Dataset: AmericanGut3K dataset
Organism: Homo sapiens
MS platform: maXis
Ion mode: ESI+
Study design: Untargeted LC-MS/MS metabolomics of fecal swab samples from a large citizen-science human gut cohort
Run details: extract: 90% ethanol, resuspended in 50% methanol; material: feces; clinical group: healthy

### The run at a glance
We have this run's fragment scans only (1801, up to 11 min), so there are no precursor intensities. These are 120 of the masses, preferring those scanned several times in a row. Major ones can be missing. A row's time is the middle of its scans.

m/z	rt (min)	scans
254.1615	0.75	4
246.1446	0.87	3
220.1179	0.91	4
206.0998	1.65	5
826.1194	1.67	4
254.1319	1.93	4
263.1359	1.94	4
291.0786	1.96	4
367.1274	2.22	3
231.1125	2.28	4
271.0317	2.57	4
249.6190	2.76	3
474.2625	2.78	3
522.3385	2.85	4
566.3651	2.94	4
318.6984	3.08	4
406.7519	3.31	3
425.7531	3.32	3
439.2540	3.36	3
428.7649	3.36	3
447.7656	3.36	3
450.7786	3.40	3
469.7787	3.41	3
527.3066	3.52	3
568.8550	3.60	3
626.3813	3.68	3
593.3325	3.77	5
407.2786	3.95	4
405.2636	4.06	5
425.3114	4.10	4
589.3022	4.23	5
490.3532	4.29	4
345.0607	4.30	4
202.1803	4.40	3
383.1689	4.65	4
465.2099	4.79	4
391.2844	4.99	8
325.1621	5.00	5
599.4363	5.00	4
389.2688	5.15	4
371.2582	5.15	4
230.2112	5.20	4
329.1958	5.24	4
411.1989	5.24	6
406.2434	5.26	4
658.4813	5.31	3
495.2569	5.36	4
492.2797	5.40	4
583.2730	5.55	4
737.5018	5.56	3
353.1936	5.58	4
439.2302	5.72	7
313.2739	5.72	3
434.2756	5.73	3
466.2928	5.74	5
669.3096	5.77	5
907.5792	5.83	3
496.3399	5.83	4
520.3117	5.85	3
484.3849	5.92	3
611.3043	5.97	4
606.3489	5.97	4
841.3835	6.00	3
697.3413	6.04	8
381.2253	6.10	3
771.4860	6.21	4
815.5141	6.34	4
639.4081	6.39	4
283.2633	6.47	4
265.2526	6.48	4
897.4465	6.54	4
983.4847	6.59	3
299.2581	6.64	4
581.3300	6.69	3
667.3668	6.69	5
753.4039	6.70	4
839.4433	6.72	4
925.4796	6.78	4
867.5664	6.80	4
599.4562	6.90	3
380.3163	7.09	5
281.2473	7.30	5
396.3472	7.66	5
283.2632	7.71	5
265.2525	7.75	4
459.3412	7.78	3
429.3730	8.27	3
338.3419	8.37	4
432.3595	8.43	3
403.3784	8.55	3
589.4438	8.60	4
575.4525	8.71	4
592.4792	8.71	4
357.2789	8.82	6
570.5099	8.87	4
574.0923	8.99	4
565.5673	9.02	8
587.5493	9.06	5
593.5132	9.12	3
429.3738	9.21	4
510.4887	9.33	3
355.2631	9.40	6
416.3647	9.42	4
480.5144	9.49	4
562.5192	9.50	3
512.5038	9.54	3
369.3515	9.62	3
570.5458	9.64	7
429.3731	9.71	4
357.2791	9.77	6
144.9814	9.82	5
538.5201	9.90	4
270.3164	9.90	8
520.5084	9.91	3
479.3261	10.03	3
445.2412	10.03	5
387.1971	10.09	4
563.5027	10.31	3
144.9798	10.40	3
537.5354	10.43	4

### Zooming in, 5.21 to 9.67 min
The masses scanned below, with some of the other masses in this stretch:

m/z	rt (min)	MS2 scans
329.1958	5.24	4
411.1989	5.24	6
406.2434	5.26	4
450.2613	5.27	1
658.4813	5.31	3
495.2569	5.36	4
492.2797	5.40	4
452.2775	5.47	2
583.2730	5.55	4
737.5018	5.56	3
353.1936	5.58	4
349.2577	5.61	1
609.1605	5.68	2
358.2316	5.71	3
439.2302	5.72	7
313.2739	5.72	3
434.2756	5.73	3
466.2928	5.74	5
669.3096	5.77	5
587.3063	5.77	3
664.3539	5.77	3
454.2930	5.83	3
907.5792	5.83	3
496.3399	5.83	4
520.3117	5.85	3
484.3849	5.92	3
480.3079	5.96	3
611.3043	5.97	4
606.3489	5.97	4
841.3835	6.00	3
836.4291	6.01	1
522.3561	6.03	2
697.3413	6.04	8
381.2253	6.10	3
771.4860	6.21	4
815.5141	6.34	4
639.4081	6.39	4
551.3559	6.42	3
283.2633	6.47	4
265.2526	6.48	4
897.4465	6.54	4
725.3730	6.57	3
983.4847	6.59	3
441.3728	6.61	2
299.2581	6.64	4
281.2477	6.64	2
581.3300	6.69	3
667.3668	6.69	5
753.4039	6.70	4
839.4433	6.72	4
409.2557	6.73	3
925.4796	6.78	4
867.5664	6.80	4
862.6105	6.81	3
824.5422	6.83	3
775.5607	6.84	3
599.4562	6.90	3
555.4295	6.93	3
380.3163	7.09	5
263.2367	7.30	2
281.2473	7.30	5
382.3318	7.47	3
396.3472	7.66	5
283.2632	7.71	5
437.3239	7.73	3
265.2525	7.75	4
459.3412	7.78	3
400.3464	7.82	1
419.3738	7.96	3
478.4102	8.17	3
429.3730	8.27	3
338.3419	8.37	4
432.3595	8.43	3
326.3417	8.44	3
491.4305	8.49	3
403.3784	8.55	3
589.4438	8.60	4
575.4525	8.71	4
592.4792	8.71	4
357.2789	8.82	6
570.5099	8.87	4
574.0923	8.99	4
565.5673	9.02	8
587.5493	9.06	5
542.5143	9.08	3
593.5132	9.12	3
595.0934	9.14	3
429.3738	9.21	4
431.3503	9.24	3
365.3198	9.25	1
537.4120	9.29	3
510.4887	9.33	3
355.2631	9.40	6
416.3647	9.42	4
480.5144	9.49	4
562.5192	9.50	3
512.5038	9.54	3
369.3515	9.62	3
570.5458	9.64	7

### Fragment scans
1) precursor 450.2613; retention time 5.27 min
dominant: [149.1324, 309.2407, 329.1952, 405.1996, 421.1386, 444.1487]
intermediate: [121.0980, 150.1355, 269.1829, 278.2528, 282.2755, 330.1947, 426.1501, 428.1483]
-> lysophosphatidylethanolamine; LPE 16:2; C21H40NO7P; [M+H]+.
Assigned peaks:
  149.1324 = C11H17+
  309.2407 = C19H33O3+

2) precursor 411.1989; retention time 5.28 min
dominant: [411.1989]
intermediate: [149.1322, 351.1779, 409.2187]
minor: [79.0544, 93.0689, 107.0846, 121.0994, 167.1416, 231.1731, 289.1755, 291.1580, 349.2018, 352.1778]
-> Ion C19H32NaO8+, likely [M+Na]+ of C19H32O8; structure open. (p = 0.96).
Assigned peaks:
  79.0544 = C6H7+
  93.0689 = C7H9+
  107.0846 = C8H11+
  149.1322 = C11H17+
  167.1416 = C11H19O+
  231.1731 = C16H23O+
  289.1755 = C16H26NaO3+
  291.1580 = C17H23O4+
  351.1779 = C19H27O6+
  411.1989 = precursor

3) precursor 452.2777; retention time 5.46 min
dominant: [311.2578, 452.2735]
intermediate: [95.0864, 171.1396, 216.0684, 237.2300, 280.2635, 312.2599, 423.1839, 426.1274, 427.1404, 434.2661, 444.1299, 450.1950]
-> Level 3: LPE 16:1 | C21H42NO7P | [M+H]+.
Assigned peaks:
  280.2635 = C18H34NO+
  311.2578 = C19H35O3+
  434.2661 = C21H41NO6P+ loss of H2O
  452.2735 = precursor

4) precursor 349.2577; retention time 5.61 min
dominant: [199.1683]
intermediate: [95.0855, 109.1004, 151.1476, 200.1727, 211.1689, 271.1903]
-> Composition C18H37O6+; not identified further. May be an in-source fragment. (p = 1.00).
Assigned peaks:
  95.0855 = C7H11+
  109.1004 = C8H13+
  151.1476 = C11H19+
  199.1683 = C12H23O2+
  271.1903 = C15H27O4+

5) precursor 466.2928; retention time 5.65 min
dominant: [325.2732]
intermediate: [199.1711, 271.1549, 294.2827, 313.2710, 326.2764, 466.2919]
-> Level 3: LPE 17:1 | C22H44NO7P | [M+H]+.
Assigned peaks:
  325.2732 = C20H37O3+
  466.2919 = precursor

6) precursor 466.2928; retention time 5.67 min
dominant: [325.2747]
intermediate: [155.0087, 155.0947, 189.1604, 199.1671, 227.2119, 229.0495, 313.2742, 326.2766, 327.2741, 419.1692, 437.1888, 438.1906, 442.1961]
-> lysophosphatidylethanolamine; LPE 17:1; C22H44NO7P; [M+H]+. The chain is known only by its carbons and double bonds.

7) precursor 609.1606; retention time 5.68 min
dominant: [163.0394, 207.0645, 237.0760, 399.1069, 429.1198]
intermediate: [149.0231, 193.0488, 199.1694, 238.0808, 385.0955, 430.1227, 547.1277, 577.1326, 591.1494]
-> Ion C31H29O13+, likely [M+H]+ of C31H28O13; structure open. (p = 0.96).
Assigned peaks:
  149.0231 = C8H5O3+
  193.0488 = C10H9O4+
  207.0645 = C11H11O4+
  399.1069 = C21H19O8+
  577.1326 = C30H25O12+ loss of CH4O
  591.1494 = C31H27O12+ loss of H2O

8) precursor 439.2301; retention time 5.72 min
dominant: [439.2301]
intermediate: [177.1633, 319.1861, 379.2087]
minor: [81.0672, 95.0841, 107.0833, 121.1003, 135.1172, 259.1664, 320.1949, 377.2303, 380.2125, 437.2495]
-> Ion C21H36NaO8+, likely [M+Na]+ of C21H36O8; structure open. (p = 0.98).
Assigned peaks:
  121.1003 = C9H13+
  135.1172 = C10H15+
  177.1633 = C13H21+
  259.1664 = C15H24NaO2+
  319.1861 = C17H28NaO4+
  379.2087 = C19H32NaO6+ loss of C2H4O2
  439.2301 = precursor

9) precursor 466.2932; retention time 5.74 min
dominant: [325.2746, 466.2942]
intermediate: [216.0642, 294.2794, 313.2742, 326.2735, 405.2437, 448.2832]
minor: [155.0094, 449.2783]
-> LPE 17:1, C22H44NO7P, [M+H]+; lysophosphatidylethanolamine by its class-specific fragments.
Assigned peaks:
  155.0094 = C3H8O5P+
  466.2942 = precursor

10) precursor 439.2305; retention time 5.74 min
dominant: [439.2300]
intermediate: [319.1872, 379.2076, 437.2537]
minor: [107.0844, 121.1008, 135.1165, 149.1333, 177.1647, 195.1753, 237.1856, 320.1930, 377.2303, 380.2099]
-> Ion C21H36NaO8+, likely [M+Na]+ of C21H36O8; structure open. (p = 0.97).
Assigned peaks:
  107.0844 = C8H11+
  121.1008 = C9H13+
  135.1165 = C10H15+
  319.1872 = C17H28NaO4+
  379.2076 = C19H32NaO6+ loss of C2H4O2
  439.2300 = precursor

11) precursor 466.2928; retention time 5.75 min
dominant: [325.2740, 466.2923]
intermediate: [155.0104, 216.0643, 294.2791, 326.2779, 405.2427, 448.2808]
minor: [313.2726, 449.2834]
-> Level 3: LPE 17:1 | C22H44NO7P | [M+H]+. Double-bond position and branching are not determined.
Assigned peaks:
  155.0104 = C3H8O5P+
  294.2791 = C19H36NO+
  313.2726 = C19H37O3+
  448.2808 = C22H43NO6P+ loss of H2O
  466.2923 = precursor

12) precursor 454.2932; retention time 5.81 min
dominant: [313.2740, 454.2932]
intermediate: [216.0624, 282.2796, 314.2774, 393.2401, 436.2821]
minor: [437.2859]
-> Lipid: LPE 16:0 (C21H44NO7P, [M+H]+).
Assigned peaks:
  216.0624 = C5H15NO6P+
  393.2401 = C19H38O6P+ loss of C2H7NO
  436.2821 = C21H43NO6P+ loss of H2O
  454.2932 = precursor

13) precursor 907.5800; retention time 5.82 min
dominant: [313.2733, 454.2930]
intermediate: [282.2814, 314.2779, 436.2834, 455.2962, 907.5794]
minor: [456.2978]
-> Elutes with scan 12, and the two masses fit one molecule, C21H44NO7P, as [M+H]+ there and [2M+H]+ here. That would make the ion C42H89N2O14P2+.
Assigned peaks:
  313.2733 = C19H37O3+
  436.2834 = C28H38NO3+
  454.2930 = C28H40NO4+
  907.5794 = precursor

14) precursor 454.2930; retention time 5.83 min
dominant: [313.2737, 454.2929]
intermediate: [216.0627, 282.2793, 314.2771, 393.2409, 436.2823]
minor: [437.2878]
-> Fragments are those of a lysophosphatidylethanolamine. Mass fits LPE 16:0, C21H44NO7P, as [M+H]+.
Assigned peaks:
  216.0627 = C5H15NO6P+
  313.2737 = C19H37O3+
  436.2823 = C21H43NO6P+ loss of H2O
  454.2929 = precursor

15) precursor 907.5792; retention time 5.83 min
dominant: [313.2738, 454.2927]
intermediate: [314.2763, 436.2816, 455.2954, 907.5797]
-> Comes out with scan 12, and the two masses fit one molecule, C21H44NO7P, as [M+H]+ there and [2M+H]+ here. So this ion is probably C42H89N2O14P2+.
Assigned peaks:
  313.2738 = C19H37O3+
  907.5797 = precursor

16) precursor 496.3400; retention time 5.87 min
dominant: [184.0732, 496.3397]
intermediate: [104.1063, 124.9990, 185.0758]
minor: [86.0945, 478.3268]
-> Level 3: LPC 16:0 | C24H50NO7P | [M+H]+.
Assigned peaks:
  104.1063 = C5H14NO+
  124.9990 = C2H6O4P+
  184.0732 = C5H15NO4P+
  478.3268 = C24H49NO6P+ loss of H2O
  496.3397 = precursor

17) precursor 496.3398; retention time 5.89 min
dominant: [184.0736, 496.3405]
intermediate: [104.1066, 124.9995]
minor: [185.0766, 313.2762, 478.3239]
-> lysophosphatidylcholine; LPC 16:0; C24H50NO7P; [M+H]+.
Assigned peaks:
  104.1066 = C5H14NO+
  124.9995 = C2H6O4P+
  184.0736 = C5H15NO4P+
  496.3405 = precursor

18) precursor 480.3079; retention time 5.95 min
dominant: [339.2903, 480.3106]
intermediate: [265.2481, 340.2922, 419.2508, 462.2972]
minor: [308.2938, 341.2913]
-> Level 3: LPE 18:1 | C23H46NO7P | [M+H]+.
Assigned peaks:
  308.2938 = C20H38NO+
  462.2972 = C23H45NO6P+ loss of H2O
  480.3106 = precursor

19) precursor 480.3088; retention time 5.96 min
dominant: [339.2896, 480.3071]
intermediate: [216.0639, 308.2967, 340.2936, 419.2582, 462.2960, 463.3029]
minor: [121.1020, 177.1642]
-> Level 3: LPE 18:1 | C23H46NO7P | [M+H]+.
Assigned peaks:
  177.1642 = C13H21+
  462.2960 = C23H45NO6P+ loss of H2O
  480.3071 = precursor

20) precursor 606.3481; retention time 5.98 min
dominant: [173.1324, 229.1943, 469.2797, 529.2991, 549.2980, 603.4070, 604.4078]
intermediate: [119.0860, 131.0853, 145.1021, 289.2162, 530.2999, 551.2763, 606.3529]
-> Best ion formula, uncertain: C29H52NO12+. This ion alone may not settle the call. (p = 0.79).
Assigned peaks:
  119.0860 = C9H11+
  131.0853 = C10H11+
  173.1324 = C13H17+
  229.1943 = C17H25+
  289.2162 = C19H29O2+
  469.2797 = C25H41O8+
  529.2991 = C27H45O10+ loss of C2H7NO2
  606.3529 = precursor

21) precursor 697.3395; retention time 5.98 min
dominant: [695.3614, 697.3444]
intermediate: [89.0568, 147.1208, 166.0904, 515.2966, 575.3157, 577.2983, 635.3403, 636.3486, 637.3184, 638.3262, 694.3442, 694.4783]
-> No formula scored well. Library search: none.

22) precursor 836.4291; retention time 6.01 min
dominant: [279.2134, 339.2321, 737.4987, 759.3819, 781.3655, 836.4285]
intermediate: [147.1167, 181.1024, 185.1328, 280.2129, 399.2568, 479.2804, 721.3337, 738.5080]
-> Best ion formula, uncertain: C39H66NO18+. This ion alone may not settle the call.

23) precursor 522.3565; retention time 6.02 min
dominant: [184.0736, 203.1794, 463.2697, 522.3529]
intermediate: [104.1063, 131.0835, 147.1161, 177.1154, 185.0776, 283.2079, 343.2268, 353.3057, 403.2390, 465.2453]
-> Level 3: LPC 18:1 | C26H52NO7P | [M+H]+.
Assigned peaks:
  104.1063 = C5H14NO+
  147.1161 = C11H15+
  184.0736 = C5H15NO4P+
  203.1794 = C15H23+
  353.3057 = C25H39N+•
  522.3529 = precursor

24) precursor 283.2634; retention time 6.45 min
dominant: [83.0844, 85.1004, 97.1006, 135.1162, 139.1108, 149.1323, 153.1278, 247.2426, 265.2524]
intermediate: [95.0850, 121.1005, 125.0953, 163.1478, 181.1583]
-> Composition C18H35O2+; not identified further. (p = 1.00).
Assigned peaks:
  83.0844 = C6H11+
  85.1004 = C6H13+
  95.0850 = C7H11+
  97.1006 = C7H13+
  121.1005 = C9H13+
  125.0953 = C8H13O+
  135.1162 = C10H15+
  139.1108 = C9H15O+
  149.1323 = C11H17+
  153.1278 = C10H17O+
  181.1583 = C12H21O+
  265.2524 = C18H33O+ loss of H2O

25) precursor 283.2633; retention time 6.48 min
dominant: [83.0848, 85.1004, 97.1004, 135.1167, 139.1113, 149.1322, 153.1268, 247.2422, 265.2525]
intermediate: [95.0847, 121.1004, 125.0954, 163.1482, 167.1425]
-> Composition C18H35O2+; not identified further. (p = 1.00).
Assigned peaks:
  83.0848 = C6H11+
  85.1004 = C6H13+
  95.0847 = C7H11+
  97.1004 = C7H13+
  121.1004 = C9H13+
  125.0954 = C8H13O+
  135.1167 = C10H15+
  139.1113 = C9H15O+
  149.1322 = C11H17+
  153.1268 = C10H17O+
  167.1425 = C11H19O+
  265.2525 = C18H33O+ loss of H2O

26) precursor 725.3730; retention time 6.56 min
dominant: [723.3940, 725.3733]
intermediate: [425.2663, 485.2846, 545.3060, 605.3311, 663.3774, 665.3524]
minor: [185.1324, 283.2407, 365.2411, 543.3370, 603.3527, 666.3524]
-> Best ion formula, uncertain: C35H58NaO14+. A better scan would help confirm this. (p = 0.78).
Assigned peaks:
  185.1324 = C14H17+
  283.2407 = C21H31+
  425.2663 = C25H38NaO4+
  485.2846 = C27H42NaO6+
  543.3370 = C25H51O12+
  545.3060 = C29H46NaO8+
  603.3527 = C34H51O9+
  605.3311 = C33H49O10+
  665.3524 = C35H53O12+
  725.3733 = precursor

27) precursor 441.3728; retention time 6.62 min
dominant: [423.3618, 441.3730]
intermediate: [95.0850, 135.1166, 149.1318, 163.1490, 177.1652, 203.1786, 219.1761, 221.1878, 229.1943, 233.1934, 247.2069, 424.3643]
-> Composition C30H49O2+; not identified further. (p = 1.00). Class: Prenol lipids.
Assigned peaks:
  95.0850 = C7H11+
  135.1166 = C10H15+
  149.1318 = C11H17+
  203.1786 = C15H23+
  229.1943 = C17H25+
  423.3618 = C30H47O+ loss of H2O
  441.3730 = precursor

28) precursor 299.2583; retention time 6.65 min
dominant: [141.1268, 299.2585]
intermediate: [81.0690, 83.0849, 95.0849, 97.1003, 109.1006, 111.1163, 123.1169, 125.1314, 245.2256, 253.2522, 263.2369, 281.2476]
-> Composition C18H35O3+; not identified further. (p = 1.00).
Assigned peaks:
  81.0690 = C6H9+
  83.0849 = C6H11+
  95.0849 = C7H11+
  97.1003 = C7H13+
  109.1006 = C8H13+
  111.1163 = C8H15+
  123.1169 = C9H15+
  125.1314 = C9H17+
  141.1268 = C9H17O+
  245.2256 = C18H29+ loss of 3 H2O
  253.2522 = C17H33O+ loss of CH2O2
  263.2369 = C18H31O+ loss of 2 H2O
  299.2585 = precursor

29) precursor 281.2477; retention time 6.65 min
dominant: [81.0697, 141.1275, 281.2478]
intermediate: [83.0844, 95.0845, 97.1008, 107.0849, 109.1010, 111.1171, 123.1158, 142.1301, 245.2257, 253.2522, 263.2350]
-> Composition C18H33O2+; not identified further. (p = 1.00).
Assigned peaks:
  81.0697 = C6H9+
  83.0844 = C6H11+
  95.0845 = C7H11+
  97.1008 = C7H13+
  107.0849 = C8H11+
  109.1010 = C8H13+
  111.1171 = C8H15+
  123.1158 = C9H15+
  141.1275 = C9H17O+
  245.2257 = C18H29+ loss of 2 H2O
  253.2522 = C17H33O+ loss of CO
  281.2478 = precursor

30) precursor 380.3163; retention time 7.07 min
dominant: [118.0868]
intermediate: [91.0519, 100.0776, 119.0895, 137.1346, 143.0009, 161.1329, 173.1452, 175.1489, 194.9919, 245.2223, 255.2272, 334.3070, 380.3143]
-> Ion C23H42NO3+, likely [M+H]+ of C23H41NO3; structure open. (p = 0.93).
Assigned peaks:
  118.0868 = C5H12NO2+
  380.3143 = precursor

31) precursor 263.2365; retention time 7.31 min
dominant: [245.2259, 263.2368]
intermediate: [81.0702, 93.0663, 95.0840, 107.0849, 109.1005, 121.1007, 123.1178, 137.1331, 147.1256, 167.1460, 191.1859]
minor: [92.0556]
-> Composition C18H31O+; not identified further. (p = 1.00).
Assigned peaks:
  81.0702 = C6H9+
  107.0849 = C8H11+
  109.1005 = C8H13+
  121.1007 = C9H13+
  245.2259 = C18H29+ loss of H2O
  263.2368 = precursor

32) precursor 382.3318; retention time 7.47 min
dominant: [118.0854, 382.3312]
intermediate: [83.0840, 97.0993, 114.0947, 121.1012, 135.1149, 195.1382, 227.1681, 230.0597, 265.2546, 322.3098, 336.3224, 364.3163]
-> Ion C23H44NO3+, likely [M+H]+ of C23H43NO3; structure open. (p = 0.98). Class: Carboxylic acids and derivatives.
Assigned peaks:
  118.0854 = C5H12NO2+
  121.1012 = C9H13+
  195.1382 = C12H19O2+
  322.3098 = C21H40NO+ loss of C2H4O2
  382.3312 = precursor

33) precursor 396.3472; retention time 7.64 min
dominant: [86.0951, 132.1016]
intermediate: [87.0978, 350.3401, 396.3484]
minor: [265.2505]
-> C24H45NO3, seen as [M+H]+: FA 18:1 amide of leucine.
Assigned peaks:
  132.1016 = C6H14NO2+
  350.3401 = C23H44NO+ loss of CH2O2
  396.3484 = precursor

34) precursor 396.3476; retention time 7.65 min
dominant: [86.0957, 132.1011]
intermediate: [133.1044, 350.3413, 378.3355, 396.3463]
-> [M+H]+ of FA 18:1 amide of leucine, C24H45NO3; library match, given at the level the spectrum supports. Double-bond position and branching are not determined.
Assigned peaks:
  86.0957 = C5H12N+
  132.1011 = C6H14NO2+
  350.3413 = C23H44NO+ loss of CH2O2
  378.3355 = C24H44NO2+ loss of H2O
  396.3463 = precursor

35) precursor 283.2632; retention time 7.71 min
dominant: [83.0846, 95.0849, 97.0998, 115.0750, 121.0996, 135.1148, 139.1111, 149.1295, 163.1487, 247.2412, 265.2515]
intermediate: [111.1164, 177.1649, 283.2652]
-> Composition C18H35O2+; not identified further. (p = 1.00).
Assigned peaks:
  83.0846 = C6H11+
  95.0849 = C7H11+
  111.1164 = C8H15+
  115.0750 = C6H11O2+
  139.1111 = C9H15O+
  247.2412 = C18H31+ loss of 2 H2O
  265.2515 = C18H33O+ loss of H2O
  283.2652 = precursor

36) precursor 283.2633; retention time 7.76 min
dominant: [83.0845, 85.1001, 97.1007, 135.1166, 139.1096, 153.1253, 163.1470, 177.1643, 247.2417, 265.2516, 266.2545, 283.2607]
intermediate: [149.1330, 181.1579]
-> Composition C18H35O2+; not identified further. (p = 1.00).
Assigned peaks:
  83.0845 = C6H11+
  85.1001 = C6H13+
  97.1007 = C7H13+
  135.1166 = C10H15+
  181.1579 = C12H21O+
  247.2417 = C18H31+ loss of 2 H2O
  265.2516 = C18H33O+ loss of H2O
  283.2607 = precursor

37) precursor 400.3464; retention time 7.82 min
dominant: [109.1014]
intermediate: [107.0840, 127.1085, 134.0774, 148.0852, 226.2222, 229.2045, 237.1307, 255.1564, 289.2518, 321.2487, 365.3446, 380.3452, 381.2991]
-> Low-mass fragments fit 109.1014 C8H13+. No formula scored well. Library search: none.

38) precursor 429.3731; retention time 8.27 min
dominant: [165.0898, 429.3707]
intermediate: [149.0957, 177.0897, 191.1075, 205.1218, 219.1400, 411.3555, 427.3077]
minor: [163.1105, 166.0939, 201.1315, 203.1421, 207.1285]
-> Composition C29H49O2+; not identified further. (p = 0.99).
Assigned peaks:
  149.0957 = C10H13O+
  163.1105 = C11H15O+
  165.0898 = C10H13O2+
  177.0897 = C11H13O2+
  203.1421 = C14H19O+
  205.1218 = C13H17O2+
  429.3707 = precursor

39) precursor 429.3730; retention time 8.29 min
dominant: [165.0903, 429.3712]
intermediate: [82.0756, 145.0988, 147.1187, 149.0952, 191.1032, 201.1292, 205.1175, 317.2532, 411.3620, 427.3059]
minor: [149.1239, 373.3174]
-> Composition C29H49O2+; not identified further. (p = 0.98).
Assigned peaks:
  149.0952 = C10H13O+
  165.0903 = C10H13O2+
  411.3620 = C29H47O+ loss of H2O
  429.3712 = precursor

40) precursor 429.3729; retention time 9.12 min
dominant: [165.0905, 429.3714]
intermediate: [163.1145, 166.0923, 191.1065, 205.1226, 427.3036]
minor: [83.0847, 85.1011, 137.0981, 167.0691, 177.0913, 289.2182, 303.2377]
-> Composition C29H49O2+; not identified further. (p = 0.98).
Assigned peaks:
  83.0847 = C6H11+
  85.1011 = C6H13+
  165.0905 = C10H13O2+
  177.0913 = C11H13O2+
  191.1065 = C12H15O2+
  205.1226 = C13H17O2+
  429.3714 = precursor

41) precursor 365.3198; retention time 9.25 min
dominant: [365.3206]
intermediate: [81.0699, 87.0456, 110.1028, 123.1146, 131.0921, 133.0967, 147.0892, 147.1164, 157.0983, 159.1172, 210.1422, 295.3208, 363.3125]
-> Best ion formula, uncertain: C27H41+. This ion alone may not settle the call.

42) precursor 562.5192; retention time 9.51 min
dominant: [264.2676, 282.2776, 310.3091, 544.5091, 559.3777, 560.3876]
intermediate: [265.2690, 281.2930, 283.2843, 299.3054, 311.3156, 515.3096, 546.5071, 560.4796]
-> Level 3: Cer 18:1;O2/18:2 | C36H67NO3 | [M+H]+.
Assigned peaks:
  264.2676 = C18H34N+
  282.2776 = C18H36NO+
  310.3091 = C20H40NO+

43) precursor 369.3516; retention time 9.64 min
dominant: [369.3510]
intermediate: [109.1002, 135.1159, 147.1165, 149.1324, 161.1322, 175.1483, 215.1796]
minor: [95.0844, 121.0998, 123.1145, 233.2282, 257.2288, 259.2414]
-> Composition C27H45+; not identified further. May be an in-source fragment. (p = 1.00).
Assigned peaks:
  95.0844 = C7H11+
  109.1002 = C8H13+
  121.0998 = C9H13+
  135.1159 = C10H15+
  147.1165 = C11H15+
  149.1324 = C11H17+
  161.1322 = C12H17+
  175.1483 = C13H19+
  215.1796 = C16H23+
  259.2414 = C19H31+
  369.3510 = precursor

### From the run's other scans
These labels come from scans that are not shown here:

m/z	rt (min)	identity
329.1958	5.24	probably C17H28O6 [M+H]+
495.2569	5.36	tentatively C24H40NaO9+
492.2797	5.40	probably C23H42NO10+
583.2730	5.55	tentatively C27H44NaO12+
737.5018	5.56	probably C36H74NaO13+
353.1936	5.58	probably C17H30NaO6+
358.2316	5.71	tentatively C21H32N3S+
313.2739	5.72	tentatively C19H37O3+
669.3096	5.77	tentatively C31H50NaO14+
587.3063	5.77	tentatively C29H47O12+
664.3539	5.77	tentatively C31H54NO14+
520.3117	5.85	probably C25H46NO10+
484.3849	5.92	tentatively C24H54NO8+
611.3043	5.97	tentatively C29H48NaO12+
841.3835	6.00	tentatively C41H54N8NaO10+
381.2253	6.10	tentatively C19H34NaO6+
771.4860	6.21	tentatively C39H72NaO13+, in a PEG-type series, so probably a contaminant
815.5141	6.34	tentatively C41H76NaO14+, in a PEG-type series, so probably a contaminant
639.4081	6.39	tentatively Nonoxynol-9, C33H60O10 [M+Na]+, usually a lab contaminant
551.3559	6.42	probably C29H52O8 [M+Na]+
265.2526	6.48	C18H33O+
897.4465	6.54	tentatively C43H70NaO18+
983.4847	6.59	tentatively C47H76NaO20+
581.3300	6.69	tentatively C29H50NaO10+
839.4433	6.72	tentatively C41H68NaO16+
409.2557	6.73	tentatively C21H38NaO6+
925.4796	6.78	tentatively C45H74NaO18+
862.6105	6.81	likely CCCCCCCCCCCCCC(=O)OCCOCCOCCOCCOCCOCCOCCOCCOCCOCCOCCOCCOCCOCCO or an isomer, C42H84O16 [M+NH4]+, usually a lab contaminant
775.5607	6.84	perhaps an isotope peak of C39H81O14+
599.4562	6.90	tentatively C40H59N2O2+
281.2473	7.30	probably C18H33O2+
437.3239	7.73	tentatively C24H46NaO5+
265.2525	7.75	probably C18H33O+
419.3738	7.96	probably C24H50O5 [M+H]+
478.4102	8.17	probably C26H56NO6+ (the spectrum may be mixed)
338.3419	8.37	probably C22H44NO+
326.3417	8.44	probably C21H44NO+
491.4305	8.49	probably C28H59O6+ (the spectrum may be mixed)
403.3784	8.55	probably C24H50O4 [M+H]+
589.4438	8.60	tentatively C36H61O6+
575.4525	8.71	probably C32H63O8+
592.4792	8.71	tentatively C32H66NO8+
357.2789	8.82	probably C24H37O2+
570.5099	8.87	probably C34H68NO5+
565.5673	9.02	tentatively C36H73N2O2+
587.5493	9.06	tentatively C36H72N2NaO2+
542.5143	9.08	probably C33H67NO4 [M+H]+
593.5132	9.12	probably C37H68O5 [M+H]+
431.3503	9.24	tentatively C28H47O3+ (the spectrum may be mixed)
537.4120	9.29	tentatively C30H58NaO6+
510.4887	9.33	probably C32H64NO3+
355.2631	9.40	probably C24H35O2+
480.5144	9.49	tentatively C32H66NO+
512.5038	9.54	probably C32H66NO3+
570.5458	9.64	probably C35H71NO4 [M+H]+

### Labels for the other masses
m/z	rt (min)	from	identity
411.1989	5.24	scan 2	probably C19H32O8 [M+Na]+
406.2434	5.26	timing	probably [M+NH4]+ of the molecule that gives 411.1989 (C19H32O8)
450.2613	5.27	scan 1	LPE 16:2, C21H40NO7P [M+H]+
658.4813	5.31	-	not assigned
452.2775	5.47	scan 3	LPE 16:1, C21H42NO7P [M+H]+
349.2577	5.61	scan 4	C18H37O6+
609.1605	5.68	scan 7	probably C31H28O13 [M+H]+
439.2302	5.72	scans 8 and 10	probably C21H36O8 [M+Na]+
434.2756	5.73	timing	probably [M+NH4]+ of the molecule that gives 439.2302 (C21H36O8)
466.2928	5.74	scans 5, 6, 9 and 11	LPE 17:1, C22H44NO7P [M+H]+
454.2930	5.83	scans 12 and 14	LPE 16:0, C21H44NO7P [M+H]+
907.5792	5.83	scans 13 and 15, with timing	probably [2M+H]+ of the molecule that gives 454.2930 (LPE 16:0)
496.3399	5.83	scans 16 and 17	LPC 16:0, C24H50NO7P [M+H]+
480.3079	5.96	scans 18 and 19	LPE 18:1, C23H46NO7P [M+H]+
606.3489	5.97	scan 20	tentatively C29H52NO12+
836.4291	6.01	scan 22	tentatively C39H66NO18+
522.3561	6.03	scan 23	LPC 18:1, C26H52NO7P [M+H]+
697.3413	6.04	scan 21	not assigned
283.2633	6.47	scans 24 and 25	C18H35O2+
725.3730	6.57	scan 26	tentatively C35H58NaO14+
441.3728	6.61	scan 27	C30H49O2+
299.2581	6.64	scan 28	C18H35O3+
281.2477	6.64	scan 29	C18H33O2+
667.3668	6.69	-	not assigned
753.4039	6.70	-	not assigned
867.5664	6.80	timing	probably [M+Na]+ of the molecule that gives 862.6105 (C42H84O16), usually a lab contaminant
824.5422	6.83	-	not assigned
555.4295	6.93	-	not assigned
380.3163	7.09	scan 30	probably C23H41NO3 [M+H]+
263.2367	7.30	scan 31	C18H31O+
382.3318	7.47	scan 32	probably C23H43NO3 [M+H]+
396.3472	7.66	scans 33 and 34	putatively FA 18:1 amide of leucine, C24H45NO3 [M+H]+
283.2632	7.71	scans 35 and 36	C18H35O2+
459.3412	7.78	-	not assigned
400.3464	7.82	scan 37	not assigned
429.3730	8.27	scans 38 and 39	C29H49O2+
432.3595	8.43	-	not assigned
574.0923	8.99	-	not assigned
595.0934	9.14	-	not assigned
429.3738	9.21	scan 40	C29H49O2+
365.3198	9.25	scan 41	tentatively C27H41+
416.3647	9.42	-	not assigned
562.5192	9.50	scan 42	Cer 18:1;O2/18:2, C36H67NO3 [M+H]+
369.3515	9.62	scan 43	C27H45+

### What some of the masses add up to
- At 5.24 min, 2 masses probably come from one molecule, C19H32O8: 411.1989 [M+Na]+ and 406.2434 [M+NH4]+.
- At 5.72 min, 2 masses probably come from one molecule, C21H36O8: 439.2302 [M+Na]+ and 434.2756 [M+NH4]+.
- At 5.83 min, 2 masses probably come from one molecule, LPE 16:0 (C21H44NO7P): 454.2930 [M+H]+ and 907.5792 [2M+H]+.
- At 6.81 min, 2 masses probably come from one molecule, likely CCCCCCCCCCCCCC(=O)OCCOCCOCCOCCOCCOCCOCCOCCOCCOCCOCCOCCOCCOCCO or an isomer (C42H84O16), usually a lab contaminant: 862.6105 [M+NH4]+ and 867.5664 [M+Na]+.